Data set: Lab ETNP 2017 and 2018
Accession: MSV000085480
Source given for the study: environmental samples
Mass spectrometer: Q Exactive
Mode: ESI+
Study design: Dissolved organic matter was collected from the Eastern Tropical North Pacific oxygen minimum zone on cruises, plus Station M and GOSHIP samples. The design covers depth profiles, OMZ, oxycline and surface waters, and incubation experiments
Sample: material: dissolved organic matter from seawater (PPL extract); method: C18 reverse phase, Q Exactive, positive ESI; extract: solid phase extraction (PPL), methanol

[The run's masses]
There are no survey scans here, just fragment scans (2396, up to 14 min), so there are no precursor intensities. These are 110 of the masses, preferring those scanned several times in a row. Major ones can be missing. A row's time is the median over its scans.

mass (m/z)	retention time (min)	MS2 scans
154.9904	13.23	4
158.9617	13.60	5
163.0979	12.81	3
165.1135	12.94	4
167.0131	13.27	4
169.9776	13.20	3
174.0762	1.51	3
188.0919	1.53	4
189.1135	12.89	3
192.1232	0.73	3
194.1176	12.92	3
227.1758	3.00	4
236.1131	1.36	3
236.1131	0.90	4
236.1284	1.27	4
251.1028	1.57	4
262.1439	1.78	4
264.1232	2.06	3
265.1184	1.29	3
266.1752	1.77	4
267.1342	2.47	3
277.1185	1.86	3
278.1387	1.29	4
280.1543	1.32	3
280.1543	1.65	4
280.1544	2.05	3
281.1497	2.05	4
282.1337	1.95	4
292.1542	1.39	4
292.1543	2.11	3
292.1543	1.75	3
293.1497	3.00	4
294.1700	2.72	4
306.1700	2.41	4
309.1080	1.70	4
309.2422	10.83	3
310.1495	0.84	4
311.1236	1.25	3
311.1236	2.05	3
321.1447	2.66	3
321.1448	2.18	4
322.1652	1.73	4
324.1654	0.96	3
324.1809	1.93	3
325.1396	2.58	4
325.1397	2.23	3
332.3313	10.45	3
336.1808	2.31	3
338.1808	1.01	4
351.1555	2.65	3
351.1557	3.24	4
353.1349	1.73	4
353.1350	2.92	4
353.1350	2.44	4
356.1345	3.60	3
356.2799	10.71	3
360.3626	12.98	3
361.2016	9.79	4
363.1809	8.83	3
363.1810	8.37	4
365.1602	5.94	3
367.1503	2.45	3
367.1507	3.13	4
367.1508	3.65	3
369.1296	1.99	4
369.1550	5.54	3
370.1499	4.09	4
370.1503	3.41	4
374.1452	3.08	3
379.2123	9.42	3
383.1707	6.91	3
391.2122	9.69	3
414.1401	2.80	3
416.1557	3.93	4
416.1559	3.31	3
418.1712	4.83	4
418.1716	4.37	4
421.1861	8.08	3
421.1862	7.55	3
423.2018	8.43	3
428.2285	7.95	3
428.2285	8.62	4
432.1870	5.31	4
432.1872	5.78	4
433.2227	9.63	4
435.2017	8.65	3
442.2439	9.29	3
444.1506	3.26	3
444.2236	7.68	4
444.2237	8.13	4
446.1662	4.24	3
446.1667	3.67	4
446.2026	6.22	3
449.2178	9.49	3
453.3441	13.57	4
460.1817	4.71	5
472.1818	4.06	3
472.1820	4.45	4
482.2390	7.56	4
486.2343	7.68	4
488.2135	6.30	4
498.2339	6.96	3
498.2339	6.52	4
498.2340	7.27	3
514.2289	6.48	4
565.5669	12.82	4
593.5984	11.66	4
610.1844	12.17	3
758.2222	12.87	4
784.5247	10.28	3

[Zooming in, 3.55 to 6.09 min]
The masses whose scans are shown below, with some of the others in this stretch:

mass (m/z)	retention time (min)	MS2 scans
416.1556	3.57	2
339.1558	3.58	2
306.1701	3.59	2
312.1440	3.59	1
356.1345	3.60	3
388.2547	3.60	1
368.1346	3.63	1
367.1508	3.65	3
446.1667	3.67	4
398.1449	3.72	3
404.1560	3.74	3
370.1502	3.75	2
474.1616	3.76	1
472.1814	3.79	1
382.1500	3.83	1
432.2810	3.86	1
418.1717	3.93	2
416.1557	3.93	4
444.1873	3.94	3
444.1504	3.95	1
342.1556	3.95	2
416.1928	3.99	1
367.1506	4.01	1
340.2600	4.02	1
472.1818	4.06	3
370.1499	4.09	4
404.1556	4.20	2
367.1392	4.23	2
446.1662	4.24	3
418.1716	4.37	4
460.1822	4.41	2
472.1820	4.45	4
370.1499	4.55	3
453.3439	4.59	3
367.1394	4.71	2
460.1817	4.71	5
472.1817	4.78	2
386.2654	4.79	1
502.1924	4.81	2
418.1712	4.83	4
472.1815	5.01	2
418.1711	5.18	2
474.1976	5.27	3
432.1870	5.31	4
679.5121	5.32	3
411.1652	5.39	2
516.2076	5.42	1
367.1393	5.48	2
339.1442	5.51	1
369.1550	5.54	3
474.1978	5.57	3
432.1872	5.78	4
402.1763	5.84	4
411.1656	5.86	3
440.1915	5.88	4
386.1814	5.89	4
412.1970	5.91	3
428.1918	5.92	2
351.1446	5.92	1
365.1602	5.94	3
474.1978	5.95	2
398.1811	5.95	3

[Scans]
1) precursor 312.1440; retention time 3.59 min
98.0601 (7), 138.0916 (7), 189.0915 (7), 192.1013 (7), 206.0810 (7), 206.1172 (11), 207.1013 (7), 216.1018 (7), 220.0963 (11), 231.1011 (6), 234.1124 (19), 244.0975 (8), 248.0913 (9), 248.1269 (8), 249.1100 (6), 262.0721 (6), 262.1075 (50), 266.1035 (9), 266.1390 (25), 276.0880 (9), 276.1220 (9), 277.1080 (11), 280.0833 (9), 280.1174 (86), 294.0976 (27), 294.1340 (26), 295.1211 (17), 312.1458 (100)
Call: Ion C15H22NO6+, likely [M+H]+ of C15H21NO6; structure open.
Annotated peaks:
98.0601 C5H8NO+
138.0916 C8H12NO+ loss of C7H10O5
189.0915 C12H13O2+ loss of C3H9NO4
192.1013 C11H14NO2+ loss of C4H8O4
206.0810 C11H12NO3+ loss of C4H10O3
206.1172 C12H16NO2+ loss of C3H6O4
207.1013 C12H15O3+ loss of C3H7NO3
216.1018 C13H14NO2+
220.0963 C12H14NO3+ loss of C3H8O3
231.1011 C14H15O3+
234.1124 C13H16NO3+ loss of C2H6O3
244.0975 C14H14NO3+
248.0913 C13H14NO4+
262.1075 C14H16NO4+
266.1035 C13H16NO5+ loss of C2H6O
266.1390 C14H20NO4+ loss of CH2O2
276.1220 C15H18NO4+ loss of 2 H2O
277.1080 C15H17O5+ loss of H2O + NH3
280.1174 C14H18NO5+ loss of CH4O
294.1340 C15H20NO5+ loss of H2O
312.1458 C15H22NO6+ (precursor)

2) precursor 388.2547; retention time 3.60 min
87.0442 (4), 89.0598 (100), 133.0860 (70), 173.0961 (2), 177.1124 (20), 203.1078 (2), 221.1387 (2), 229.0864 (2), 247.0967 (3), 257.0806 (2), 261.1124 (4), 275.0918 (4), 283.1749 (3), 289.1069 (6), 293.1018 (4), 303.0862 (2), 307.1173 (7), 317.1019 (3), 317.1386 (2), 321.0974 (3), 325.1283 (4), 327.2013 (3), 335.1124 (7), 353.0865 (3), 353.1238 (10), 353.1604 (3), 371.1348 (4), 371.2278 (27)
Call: [M+NH4]+ of C16H34O9, probably Octaethylene glycol, OCCOCCOCCOCCOCCOCCOCCOCCO. Likely class: Organooxygen compounds.
Ranked candidates for C16H34O9 [M+NH4]+:
Octaethylene glycol, OCCOCCOCCOCCOCCOCCOCCOCCO: 88%
something else: 12%
Annotated peaks:
87.0442 C4H7O2+
89.0598 C4H9O2+
133.0860 C6H13O3+
177.1124 C8H17O4+
371.2278 C16H35O9+ loss of NH3

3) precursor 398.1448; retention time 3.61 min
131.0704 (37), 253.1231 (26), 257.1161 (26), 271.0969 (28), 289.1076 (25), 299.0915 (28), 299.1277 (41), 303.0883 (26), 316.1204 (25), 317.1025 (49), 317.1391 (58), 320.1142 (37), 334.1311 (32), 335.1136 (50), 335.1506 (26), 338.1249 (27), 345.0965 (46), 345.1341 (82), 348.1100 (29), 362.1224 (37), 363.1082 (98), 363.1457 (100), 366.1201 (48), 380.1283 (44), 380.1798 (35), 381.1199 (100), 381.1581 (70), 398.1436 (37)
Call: Tentative composition C18H24NO9+.
Annotated peaks:
131.0704 C6H11O3+
253.1231 C17H17O2+
257.1161 C16H17O3+ loss of C2H7NO6
271.0969 C16H15O4+
289.1076 C16H17O5+ loss of C2H7NO4
299.0915 C17H15O5+
317.1025 C17H17O6+
320.1142 C16H18NO6+ loss of C2H6O3
335.1136 C17H19O7+ loss of CH5NO2
338.1249 C16H20NO7+ loss of C2H4O2
345.0965 C18H17O7+ loss of 2 H2O + NH3
362.1224 C18H20NO7+ loss of 2 H2O
363.1082 C18H19O8+ loss of H2O + NH3
366.1201 C17H20NO8+ loss of CH4O
381.1199 C18H21O9+ loss of NH3
398.1436 C18H24NO9+ (precursor)

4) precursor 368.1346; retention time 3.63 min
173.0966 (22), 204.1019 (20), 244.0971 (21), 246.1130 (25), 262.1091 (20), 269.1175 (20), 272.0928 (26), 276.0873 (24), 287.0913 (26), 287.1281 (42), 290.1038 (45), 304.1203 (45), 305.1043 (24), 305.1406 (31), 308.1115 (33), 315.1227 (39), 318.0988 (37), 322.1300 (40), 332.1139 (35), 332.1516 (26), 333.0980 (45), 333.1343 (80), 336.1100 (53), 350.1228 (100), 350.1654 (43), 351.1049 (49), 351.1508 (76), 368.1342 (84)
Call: Tentative composition C17H22NO8+.
Annotated peaks:
173.0966 C12H13O+ loss of C5H9NO7
204.1019 C12H14NO2+ loss of C5H8O6
244.0971 C14H14NO3+ loss of C3H8O5
246.1130 C14H16NO3+ loss of C3H6O5
272.0928 C15H14NO4+
276.0873 C14H14NO5+ loss of C3H8O3
287.0913 C16H15O5+
290.1038 C15H16NO5+ loss of C2H6O3
308.1115 C15H18NO6+ loss of C2H4O2
318.0988 C16H16NO6+
322.1300 C16H20NO6+ loss of CH2O2
332.1139 C17H18NO6+ loss of 2 H2O
333.0980 C17H17O7+ loss of H2O + NH3
350.1228 C17H20NO7+ loss of H2O
368.1342 C17H22NO8+ (precursor)

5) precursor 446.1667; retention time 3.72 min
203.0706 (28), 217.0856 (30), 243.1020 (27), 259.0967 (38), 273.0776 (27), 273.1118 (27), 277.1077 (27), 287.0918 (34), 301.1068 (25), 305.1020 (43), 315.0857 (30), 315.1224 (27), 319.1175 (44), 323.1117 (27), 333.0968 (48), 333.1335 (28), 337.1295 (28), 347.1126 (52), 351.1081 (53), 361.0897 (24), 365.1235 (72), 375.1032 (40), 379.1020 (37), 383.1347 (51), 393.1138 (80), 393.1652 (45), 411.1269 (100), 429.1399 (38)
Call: Tentative composition C19H28NO11+.
Annotated peaks:
203.0706 C12H11O3+
217.0856 C13H13O3+
243.1020 C15H15O3+
273.1118 C16H17O4+
277.1077 C15H17O5+ loss of C4H11NO6
287.0918 C16H15O5+
301.1068 C17H17O5+
305.1020 C16H17O6+
315.0857 C17H15O6+
315.1224 C18H19O5+
319.1175 C17H19O6+
323.1117 C16H19O7+ loss of C3H9NO4
333.0968 C17H17O7+
333.1335 C18H21O6+
337.1295 C17H21O7+ loss of C2H7NO4
347.1126 C18H19O7+
351.1081 C17H19O8+
365.1235 C18H21O8+
379.1020 C18H19O9+
383.1347 C18H23O9+ loss of CH5NO2
393.1652 C16H27NO10+•
411.1269 C19H23O10+ loss of H2O + NH3
429.1399 C19H25O11+ loss of NH3

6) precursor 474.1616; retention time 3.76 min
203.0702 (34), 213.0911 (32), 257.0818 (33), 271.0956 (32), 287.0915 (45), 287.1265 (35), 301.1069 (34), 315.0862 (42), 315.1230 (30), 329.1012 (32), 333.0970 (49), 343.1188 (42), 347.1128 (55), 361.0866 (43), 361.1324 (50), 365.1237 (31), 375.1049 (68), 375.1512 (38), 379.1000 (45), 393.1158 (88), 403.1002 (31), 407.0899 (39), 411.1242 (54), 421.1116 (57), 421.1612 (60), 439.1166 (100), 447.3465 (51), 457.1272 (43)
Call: Tentative composition C20H28NO12+.
Annotated peaks:
203.0702 C12H11O3+
213.0911 C14H13O2+
257.0818 C15H13O4+
287.1265 C17H19O4+ loss of C3H9NO8
301.1069 C17H17O5+
315.0862 C17H15O6+
315.1230 C18H19O5+
329.1012 C18H17O6+
333.0970 C17H17O7+
343.1188 C19H19O6+
347.1128 C18H19O7+
365.1237 C18H21O8+ loss of C2H7NO4
375.1512 C16H25NO9+•
421.1116 C20H21O10+ loss of 2 H2O + NH3

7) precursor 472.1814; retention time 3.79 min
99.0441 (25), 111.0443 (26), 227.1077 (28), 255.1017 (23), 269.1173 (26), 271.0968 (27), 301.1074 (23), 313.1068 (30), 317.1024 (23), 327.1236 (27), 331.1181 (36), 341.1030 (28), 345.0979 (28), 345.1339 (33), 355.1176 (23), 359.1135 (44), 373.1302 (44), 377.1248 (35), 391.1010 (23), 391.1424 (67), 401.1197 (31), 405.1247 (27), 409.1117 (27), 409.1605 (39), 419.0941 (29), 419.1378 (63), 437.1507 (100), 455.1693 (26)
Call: Composition C21H30NO11+; not identified further.
Annotated peaks:
99.0441 C5H7O2+
111.0443 C6H7O2+
227.1077 C15H15O2+
255.1017 C16H15O3+
313.1068 C18H17O5+
327.1236 C19H19O5+
331.1181 C18H19O6+
341.1030 C19H17O6+
345.0979 C18H17O7+
345.1339 C19H21O6+
355.1176 C20H19O6+
359.1135 C19H19O7+
373.1302 C20H21O7+
377.1248 C19H21O8+
391.1010 C19H19O9+
405.1247 C16H23NO11+•
409.1117 C19H21O10+

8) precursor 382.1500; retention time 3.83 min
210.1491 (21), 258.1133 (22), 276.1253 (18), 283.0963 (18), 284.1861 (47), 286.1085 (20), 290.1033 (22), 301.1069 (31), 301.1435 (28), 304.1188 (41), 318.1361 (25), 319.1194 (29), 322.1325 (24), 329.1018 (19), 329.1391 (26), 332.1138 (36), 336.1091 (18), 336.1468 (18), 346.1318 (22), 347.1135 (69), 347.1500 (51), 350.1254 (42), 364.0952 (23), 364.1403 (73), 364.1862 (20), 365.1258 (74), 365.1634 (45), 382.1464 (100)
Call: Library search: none. No confident formula. Neutral losses: H2O to 364.1403, H2O + NH3 to 347.1135, C2H6O to 336.1091.

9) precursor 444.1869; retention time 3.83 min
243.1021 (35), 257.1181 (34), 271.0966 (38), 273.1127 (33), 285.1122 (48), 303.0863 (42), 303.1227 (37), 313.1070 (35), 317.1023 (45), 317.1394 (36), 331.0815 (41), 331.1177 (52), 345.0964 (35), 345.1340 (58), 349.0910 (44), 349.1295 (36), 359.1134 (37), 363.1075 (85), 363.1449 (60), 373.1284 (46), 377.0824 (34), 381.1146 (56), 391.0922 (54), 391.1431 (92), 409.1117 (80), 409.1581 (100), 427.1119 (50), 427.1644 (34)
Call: Composition C20H30NO10+; not identified further.
Annotated peaks:
243.1021 C15H15O3+
285.1122 C17H17O4+
303.1227 C17H19O5+
313.1070 C18H17O5+
317.1023 C17H17O6+
317.1394 C18H21O5+
331.0815 C17H15O7+
331.1177 C18H19O6+
345.0964 C18H17O7+
345.1340 C19H21O6+
349.0910 C17H17O8+
349.1295 C18H21O7+
359.1134 C19H19O7+
363.1075 C18H19O8+
363.1449 C19H23O7+
373.1284 C20H21O7+

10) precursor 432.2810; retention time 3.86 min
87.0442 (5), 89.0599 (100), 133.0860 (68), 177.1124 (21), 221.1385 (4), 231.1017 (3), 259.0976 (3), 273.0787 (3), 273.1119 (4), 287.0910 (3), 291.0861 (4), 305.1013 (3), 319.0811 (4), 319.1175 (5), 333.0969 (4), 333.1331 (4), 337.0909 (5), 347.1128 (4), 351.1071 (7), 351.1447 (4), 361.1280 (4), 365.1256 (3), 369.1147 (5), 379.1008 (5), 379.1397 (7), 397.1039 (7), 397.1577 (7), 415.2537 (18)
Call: [M+NH4]+ of C18H38O10; probably Nonaethylene glycol, OCCOCCOCCOCCOCCOCCOCCOCCOCCO or a near isomer. Likely class: Organooxygen compounds.
Ranked candidates for C18H38O10 [M+NH4]+:
Nonaethylene glycol, OCCOCCOCCOCCOCCOCCOCCOCCOCCO: 46%
something else: 54%
Annotated peaks:
87.0442 C4H7O2+
89.0599 C4H9O2+
133.0860 C6H13O3+
177.1124 C8H17O4+
415.2537 C18H39O10+ loss of NH3

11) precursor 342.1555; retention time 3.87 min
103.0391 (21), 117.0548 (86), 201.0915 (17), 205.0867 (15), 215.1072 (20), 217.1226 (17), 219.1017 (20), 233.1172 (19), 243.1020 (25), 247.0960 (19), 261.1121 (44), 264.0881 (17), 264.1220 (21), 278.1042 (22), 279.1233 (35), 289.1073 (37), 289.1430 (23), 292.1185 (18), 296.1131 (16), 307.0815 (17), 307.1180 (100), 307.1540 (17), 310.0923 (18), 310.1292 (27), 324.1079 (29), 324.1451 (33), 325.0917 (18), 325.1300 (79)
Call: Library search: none. Tentative formulas, best first: C16H24NO7+, score 0.81. If C16H24NO7+: fragments: 325.1300 C16H21O7+, 324.1451 C16H22NO6+, 310.1292 C15H20NO6+, 307.1180 C16H19O6+, 296.1131 C14H18NO6+, 292.1185 C15H18NO5+, 289.1073 C16H17O5+, 279.1233 C15H19O5+, 264.1220 C14H18NO4+, 264.0881 C13H14NO5+, 261.1121 C15H17O4+, 247.0960 C14H15O4+, 243.1020 C15H15O3+, 233.1172 C14H17O3+, 219.1017 C13H15O3+, 217.1226 C14H17O2+, 215.1072 C14H15O2+, 205.0867 C12H13O3+, 201.0915 C13H13O2+, 117.0548 C5H9O3+, 103.0391 C4H7O3+. Neutral losses: NH3 to 325.1300, H2O to 324.1451, CH4O to 310.1292, H2O + NH3 to 307.1180.

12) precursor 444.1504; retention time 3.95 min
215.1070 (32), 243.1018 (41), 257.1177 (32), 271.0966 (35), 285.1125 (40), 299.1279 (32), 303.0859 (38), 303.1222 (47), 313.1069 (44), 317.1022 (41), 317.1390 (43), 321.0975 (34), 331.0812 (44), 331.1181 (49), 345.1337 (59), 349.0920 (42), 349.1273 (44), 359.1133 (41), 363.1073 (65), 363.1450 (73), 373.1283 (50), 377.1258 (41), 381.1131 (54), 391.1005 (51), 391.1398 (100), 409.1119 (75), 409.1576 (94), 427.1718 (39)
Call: Composition C19H26NO11+; not identified further.
Annotated peaks:
215.1070 C14H15O2+
243.1018 C15H15O3+
257.1177 C16H17O3+ loss of C3H9NO8
271.0966 C16H15O4+
285.1125 C17H17O4+
299.1279 C18H19O4+
303.0859 C16H15O6+
303.1222 C17H19O5+ loss of C2H7NO6
313.1069 C18H17O5+
317.1022 C17H17O6+
317.1390 C18H21O5+ loss of CH5NO6
321.0975 C16H17O7+ loss of C3H9NO4
331.0812 C17H15O7+
331.1181 C18H19O6+
349.0920 C17H17O8+
349.1273 C18H21O7+ loss of CH5NO4
363.1073 C18H19O8+
391.1005 C19H19O9+ loss of 2 H2O + NH3
409.1119 C19H21O10+ loss of H2O + NH3

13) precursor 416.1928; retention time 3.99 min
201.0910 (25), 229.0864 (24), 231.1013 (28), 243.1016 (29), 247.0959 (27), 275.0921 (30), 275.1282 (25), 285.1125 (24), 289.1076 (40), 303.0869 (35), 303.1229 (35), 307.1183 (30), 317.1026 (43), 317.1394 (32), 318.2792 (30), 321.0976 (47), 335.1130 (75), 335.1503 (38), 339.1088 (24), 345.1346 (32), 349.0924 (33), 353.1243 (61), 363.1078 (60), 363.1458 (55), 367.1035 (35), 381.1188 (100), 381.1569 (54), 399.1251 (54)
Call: Ion C19H30NO9+, likely [M+NH4]+ of C19H26O9; structure open.
Annotated peaks:
201.0910 C13H13O2+
275.1282 C16H19O4+
285.1125 C17H17O4+
289.1076 C16H17O5+
303.0869 C16H15O6+
303.1229 C17H19O5+
307.1183 C16H19O6+
317.1026 C17H17O6+
317.1394 C18H21O5+
321.0976 C16H17O7+
335.1130 C17H19O7+
335.1503 C18H23O6+
339.1088 C16H19O8+
345.1346 C19H21O6+
353.1243 C17H21O8+
363.1458 C19H23O7+ loss of 2 H2O + NH3

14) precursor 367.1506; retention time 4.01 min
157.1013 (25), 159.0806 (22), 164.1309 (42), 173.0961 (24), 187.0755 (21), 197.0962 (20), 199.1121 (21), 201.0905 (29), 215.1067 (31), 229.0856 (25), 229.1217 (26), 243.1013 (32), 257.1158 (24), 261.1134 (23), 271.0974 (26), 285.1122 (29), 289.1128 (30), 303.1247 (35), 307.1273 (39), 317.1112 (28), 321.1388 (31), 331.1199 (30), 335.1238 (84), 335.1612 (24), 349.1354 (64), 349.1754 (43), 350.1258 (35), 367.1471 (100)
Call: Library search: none. No confident formula. Neutral losses: CH4O to 335.1238. Small ions: 157.1013 C12H13+.

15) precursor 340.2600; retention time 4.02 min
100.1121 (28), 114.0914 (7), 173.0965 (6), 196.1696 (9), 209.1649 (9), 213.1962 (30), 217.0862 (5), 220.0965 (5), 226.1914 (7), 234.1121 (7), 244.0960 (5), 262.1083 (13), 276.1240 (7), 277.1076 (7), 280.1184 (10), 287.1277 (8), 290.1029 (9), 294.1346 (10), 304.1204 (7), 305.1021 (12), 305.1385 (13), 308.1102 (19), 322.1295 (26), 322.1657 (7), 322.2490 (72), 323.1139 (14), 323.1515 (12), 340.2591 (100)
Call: Tentative composition C18H34N3O3+. Another ion of the same compound would help confirm this.

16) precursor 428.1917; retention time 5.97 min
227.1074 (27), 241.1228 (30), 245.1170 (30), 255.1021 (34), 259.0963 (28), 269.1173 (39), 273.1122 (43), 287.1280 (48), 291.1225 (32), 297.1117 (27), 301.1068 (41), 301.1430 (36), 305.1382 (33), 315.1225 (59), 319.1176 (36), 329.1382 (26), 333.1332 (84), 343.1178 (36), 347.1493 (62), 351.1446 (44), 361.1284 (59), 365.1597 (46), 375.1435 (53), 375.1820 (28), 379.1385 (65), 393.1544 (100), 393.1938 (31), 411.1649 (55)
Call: Ion C20H30NO9+, likely [M+NH4]+ of C20H26O9; structure open.
Annotated peaks:
227.1074 C15H15O2+
245.1170 C15H17O3+ loss of C5H13NO6
269.1173 C17H17O3+
287.1280 C17H19O4+
291.1225 C16H19O5+ loss of C4H11NO4
297.1117 C18H17O4+
301.1068 C17H17O5+
301.1430 C18H21O4+
305.1382 C17H21O5+ loss of C3H9NO4
315.1225 C18H19O5+
319.1176 C17H19O6+
329.1382 C19H21O5+
333.1332 C18H21O6+
343.1178 C19H19O6+
347.1493 C19H23O6+
351.1446 C18H23O7+ loss of C2H7NO2
361.1284 C19H21O7+
365.1597 C19H25O7+ loss of CH5NO2
375.1435 C20H23O7+ loss of 2 H2O + NH3
379.1385 C19H23O8+
393.1544 C20H25O8+ loss of H2O + NH3
411.1649 C20H27O9+ loss of NH3

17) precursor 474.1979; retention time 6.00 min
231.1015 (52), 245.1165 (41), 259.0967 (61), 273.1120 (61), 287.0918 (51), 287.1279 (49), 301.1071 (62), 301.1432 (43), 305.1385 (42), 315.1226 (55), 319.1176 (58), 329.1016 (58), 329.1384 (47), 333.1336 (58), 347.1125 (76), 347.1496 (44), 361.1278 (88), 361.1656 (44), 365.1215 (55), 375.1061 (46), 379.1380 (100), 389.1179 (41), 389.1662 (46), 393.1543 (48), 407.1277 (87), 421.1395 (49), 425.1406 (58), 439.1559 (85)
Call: Composition C21H32NO11+; not identified further.
Annotated peaks:
231.1015 C14H15O3+
245.1165 C15H17O3+
259.0967 C15H15O4+
301.1432 C18H21O4+
305.1385 C17H21O5+ loss of C4H11NO6
315.1226 C18H19O5+
329.1016 C18H17O6+
329.1384 C19H21O5+
333.1336 C18H21O6+
347.1125 C18H19O7+
347.1496 C19H23O6+
361.1278 C19H21O7+
361.1656 C20H25O6+
365.1215 C18H21O8+
375.1061 C19H19O8+
379.1380 C19H23O8+
389.1662 C17H27NO9+•
393.1543 C20H25O8+

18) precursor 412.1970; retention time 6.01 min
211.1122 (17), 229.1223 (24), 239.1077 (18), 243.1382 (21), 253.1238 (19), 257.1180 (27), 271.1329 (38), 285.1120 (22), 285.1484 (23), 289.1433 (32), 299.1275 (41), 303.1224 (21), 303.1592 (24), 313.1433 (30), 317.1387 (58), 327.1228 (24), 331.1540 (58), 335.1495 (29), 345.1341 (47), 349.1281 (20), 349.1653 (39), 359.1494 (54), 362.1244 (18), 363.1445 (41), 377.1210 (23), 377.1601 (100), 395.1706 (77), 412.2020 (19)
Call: Ion C20H30NO8+, likely [M+NH4]+ of C20H26O8; structure open.
Annotated peaks:
211.1122 C15H15O+
229.1223 C15H17O2+ loss of C5H13NO6
243.1382 C16H19O2+ loss of C4H11NO6
271.1329 C17H19O3+
285.1120 C17H17O4+
285.1484 C18H21O3+
289.1433 C17H21O4+ loss of C3H9NO4
299.1275 C18H19O4+
303.1224 C17H19O5+
303.1592 C18H23O4+ loss of C2H7NO4
313.1433 C19H21O4+
317.1387 C18H21O5+
327.1228 C19H19O5+
331.1540 C19H23O5+
335.1495 C18H23O6+ loss of C2H7NO2
345.1341 C19H21O6+
349.1281 C18H21O7+
349.1653 C19H25O6+ loss of CH5NO2
359.1494 C20H23O6+ loss of 2 H2O + NH3
363.1445 C19H23O7+
377.1601 C20H25O7+ loss of H2O + NH3
395.1706 C20H27O8+ loss of NH3

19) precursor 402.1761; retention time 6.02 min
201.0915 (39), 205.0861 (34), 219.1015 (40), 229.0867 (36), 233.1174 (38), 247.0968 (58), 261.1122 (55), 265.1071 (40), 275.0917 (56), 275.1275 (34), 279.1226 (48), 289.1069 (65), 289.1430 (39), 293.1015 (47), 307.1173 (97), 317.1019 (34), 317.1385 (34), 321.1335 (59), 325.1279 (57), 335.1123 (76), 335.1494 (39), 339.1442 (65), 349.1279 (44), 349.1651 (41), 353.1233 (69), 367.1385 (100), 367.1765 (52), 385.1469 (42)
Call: Ion C18H28NO9+, likely [M+NH4]+ of C18H24O9; structure open.
Annotated peaks:
201.0915 C13H13O2+
205.0861 C12H13O3+ loss of C6H15NO6
219.1015 C13H15O3+ loss of C5H13NO6
233.1174 C14H17O3+ loss of C4H11NO6
261.1122 C15H17O4+
265.1071 C14H17O5+ loss of C4H11NO4
275.0917 C15H15O5+
275.1275 C16H19O4+
279.1226 C15H19O5+ loss of C3H9NO4
289.1069 C16H17O5+
289.1430 C17H21O4+
293.1015 C15H17O6+
307.1173 C16H19O6+
317.1019 C17H17O6+
321.1335 C17H21O6+
325.1279 C16H21O7+ loss of C2H7NO2
335.1123 C17H19O7+
339.1442 C17H23O7+ loss of CH5NO2
349.1279 C18H21O7+ loss of 2 H2O + NH3
353.1233 C17H21O8+
367.1385 C18H23O8+ loss of H2O + NH3

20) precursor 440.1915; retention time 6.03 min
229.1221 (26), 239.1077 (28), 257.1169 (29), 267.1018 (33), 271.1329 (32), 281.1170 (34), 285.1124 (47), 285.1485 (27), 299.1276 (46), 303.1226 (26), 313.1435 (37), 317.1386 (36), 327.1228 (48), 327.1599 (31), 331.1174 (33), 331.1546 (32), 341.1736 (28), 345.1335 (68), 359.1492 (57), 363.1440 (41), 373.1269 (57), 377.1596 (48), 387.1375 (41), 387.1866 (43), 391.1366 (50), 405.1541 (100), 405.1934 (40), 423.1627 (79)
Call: Ion C21H30NO9+, likely [M+NH4]+ of C21H26O9; structure open.
Annotated peaks:
229.1221 C15H17O2+
239.1077 C16H15O2+
257.1169 C16H17O3+ loss of C5H13NO6
271.1329 C17H19O3+ loss of C4H11NO6
281.1170 C18H17O3+
285.1485 C18H21O3+ loss of C3H9NO6
299.1276 C18H19O4+
303.1226 C17H19O5+ loss of C4H11NO4
313.1435 C19H21O4+
317.1386 C18H21O5+ loss of C3H9NO4
327.1228 C19H19O5+
327.1599 C20H23O4+
331.1174 C18H19O6+
331.1546 C19H23O5+ loss of C2H7NO4
345.1335 C19H21O6+
359.1492 C20H23O6+
363.1440 C19H23O7+ loss of C2H7NO2
373.1269 C20H21O7+
377.1596 C20H25O7+ loss of CH5NO2
405.1541 C21H25O8+ loss of H2O + NH3

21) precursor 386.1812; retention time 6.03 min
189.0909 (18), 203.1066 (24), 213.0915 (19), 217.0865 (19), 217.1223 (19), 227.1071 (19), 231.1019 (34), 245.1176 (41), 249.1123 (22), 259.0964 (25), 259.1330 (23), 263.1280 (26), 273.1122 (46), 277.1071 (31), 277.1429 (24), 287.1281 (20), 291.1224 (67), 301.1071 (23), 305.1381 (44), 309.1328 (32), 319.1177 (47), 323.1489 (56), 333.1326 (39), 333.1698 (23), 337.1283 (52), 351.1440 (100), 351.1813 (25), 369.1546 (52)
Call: Ion C18H28NO8+, likely [M+NH4]+ of C18H24O8; structure open.
Annotated peaks:
189.0909 C12H13O2+ loss of C6H15NO6
203.1066 C13H15O2+ loss of C5H13NO6
217.1223 C14H17O2+ loss of C4H11NO6
227.1071 C15H15O2+
245.1176 C15H17O3+
249.1123 C14H17O4+ loss of C4H11NO4
259.0964 C15H15O4+
259.1330 C16H19O3+
263.1280 C15H19O4+ loss of C3H9NO4
273.1122 C16H17O4+
277.1071 C15H17O5+
277.1429 C16H21O4+ loss of C2H7NO4
287.1281 C17H19O4+
291.1224 C16H19O5+
301.1071 C17H17O5+
305.1381 C17H21O5+
309.1328 C16H21O6+ loss of C2H7NO2
319.1177 C17H19O6+
323.1489 C17H23O6+ loss of CH5NO2
333.1326 C18H21O6+ loss of 2 H2O + NH3
337.1283 C17H21O7+
351.1440 C18H23O7+ loss of H2O + NH3
369.1546 C18H25O8+ loss of NH3

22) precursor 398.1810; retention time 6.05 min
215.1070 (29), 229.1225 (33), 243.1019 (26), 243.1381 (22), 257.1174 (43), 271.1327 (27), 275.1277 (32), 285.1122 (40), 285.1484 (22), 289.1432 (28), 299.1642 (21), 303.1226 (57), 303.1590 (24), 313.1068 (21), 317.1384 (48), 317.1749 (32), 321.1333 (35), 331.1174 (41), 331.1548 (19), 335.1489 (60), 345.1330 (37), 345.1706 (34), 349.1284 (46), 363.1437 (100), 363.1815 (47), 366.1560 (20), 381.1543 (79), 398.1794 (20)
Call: Composition C19H28NO8+; not identified further.
Annotated peaks:
215.1070 C14H15O2+ loss of C5H13NO6
229.1225 C15H17O2+ loss of C4H11NO6
243.1381 C16H19O2+ loss of C3H9NO6
257.1174 C16H17O3+
271.1327 C17H19O3+
275.1277 C16H19O4+ loss of C3H9NO4
285.1122 C17H17O4+
285.1484 C18H21O3+
289.1432 C17H21O4+ loss of C2H7NO4
303.1226 C17H19O5+
303.1590 C18H23O4+ loss of CH5NO4
313.1068 C18H17O5+
317.1384 C18H21O5+
321.1333 C17H21O6+ loss of C2H7NO2
331.1174 C18H19O6+
335.1489 C18H23O6+ loss of CH5NO2
345.1330 C19H21O6+ loss of 2 H2O + NH3
349.1284 C18H21O7+
363.1437 C19H23O7+ loss of H2O + NH3
366.1560 C18H24NO7+ loss of CH4O
381.1543 C19H25O8+ loss of NH3
398.1794 C19H28NO8+ (precursor)

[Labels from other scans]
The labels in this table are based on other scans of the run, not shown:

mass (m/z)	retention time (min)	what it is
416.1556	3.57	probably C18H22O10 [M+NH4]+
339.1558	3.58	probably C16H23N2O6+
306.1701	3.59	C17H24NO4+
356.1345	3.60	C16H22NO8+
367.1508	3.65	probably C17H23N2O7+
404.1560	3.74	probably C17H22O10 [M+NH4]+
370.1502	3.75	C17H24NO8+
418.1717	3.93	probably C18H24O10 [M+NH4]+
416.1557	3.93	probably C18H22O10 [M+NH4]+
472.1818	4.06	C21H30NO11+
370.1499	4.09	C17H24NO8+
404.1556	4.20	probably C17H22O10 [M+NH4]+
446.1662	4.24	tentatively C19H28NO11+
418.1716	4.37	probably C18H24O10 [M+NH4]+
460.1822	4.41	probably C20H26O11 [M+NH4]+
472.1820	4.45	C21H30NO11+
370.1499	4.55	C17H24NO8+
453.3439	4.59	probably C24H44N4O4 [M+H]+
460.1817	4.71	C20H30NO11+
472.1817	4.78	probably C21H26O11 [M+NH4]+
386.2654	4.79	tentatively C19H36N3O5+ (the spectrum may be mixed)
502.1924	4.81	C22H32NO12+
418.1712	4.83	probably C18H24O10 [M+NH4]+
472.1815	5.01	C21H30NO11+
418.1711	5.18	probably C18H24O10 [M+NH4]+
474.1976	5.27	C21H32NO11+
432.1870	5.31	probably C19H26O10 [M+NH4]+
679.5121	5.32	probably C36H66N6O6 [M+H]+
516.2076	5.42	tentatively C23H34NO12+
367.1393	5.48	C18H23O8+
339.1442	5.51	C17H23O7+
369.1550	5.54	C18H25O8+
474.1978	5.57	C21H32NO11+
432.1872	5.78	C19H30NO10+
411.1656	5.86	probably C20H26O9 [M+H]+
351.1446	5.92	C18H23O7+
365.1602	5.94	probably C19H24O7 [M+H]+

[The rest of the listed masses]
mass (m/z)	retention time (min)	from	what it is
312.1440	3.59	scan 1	probably C15H21NO6 [M+H]+
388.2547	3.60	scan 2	likely Octaethylene glycol, C16H34O9 [M+NH4]+, usually a lab contaminant
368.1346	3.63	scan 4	tentatively C17H22NO8+
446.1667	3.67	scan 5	tentatively C19H28NO11+
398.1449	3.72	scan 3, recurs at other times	tentatively C18H24NO9+ (perhaps background, or a peak's tail)
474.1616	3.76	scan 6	tentatively C20H28NO12+
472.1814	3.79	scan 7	C21H30NO11+
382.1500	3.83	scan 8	no label
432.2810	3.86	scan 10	likely Nonaethylene glycol or an isomer, C18H38O10 [M+NH4]+, usually a lab contaminant
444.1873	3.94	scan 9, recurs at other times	C20H30NO10+ (perhaps background, or a peak's tail)
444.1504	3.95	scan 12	C19H26NO11+
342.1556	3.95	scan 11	no label
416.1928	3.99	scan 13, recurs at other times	probably C19H26O9 [M+NH4]+ (perhaps background, or a peak's tail)
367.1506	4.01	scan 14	no label
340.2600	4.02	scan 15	tentatively C18H34N3O3+
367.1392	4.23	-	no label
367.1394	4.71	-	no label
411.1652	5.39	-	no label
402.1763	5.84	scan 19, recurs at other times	probably C18H24O9 [M+NH4]+ (perhaps background, or a peak's tail)
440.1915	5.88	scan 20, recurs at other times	probably C21H26O9 [M+NH4]+ (perhaps background, or a peak's tail)
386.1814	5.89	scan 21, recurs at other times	probably C18H24O8 [M+NH4]+ (perhaps background, or a peak's tail)
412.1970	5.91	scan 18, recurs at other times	probably C20H26O8 [M+NH4]+ (perhaps background, or a peak's tail)
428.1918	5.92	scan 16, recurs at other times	probably C20H26O9 [M+NH4]+ (perhaps background, or a peak's tail)
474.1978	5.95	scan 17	C21H32NO11+
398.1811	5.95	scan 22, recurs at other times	C19H28NO8+ (perhaps background, or a peak's tail)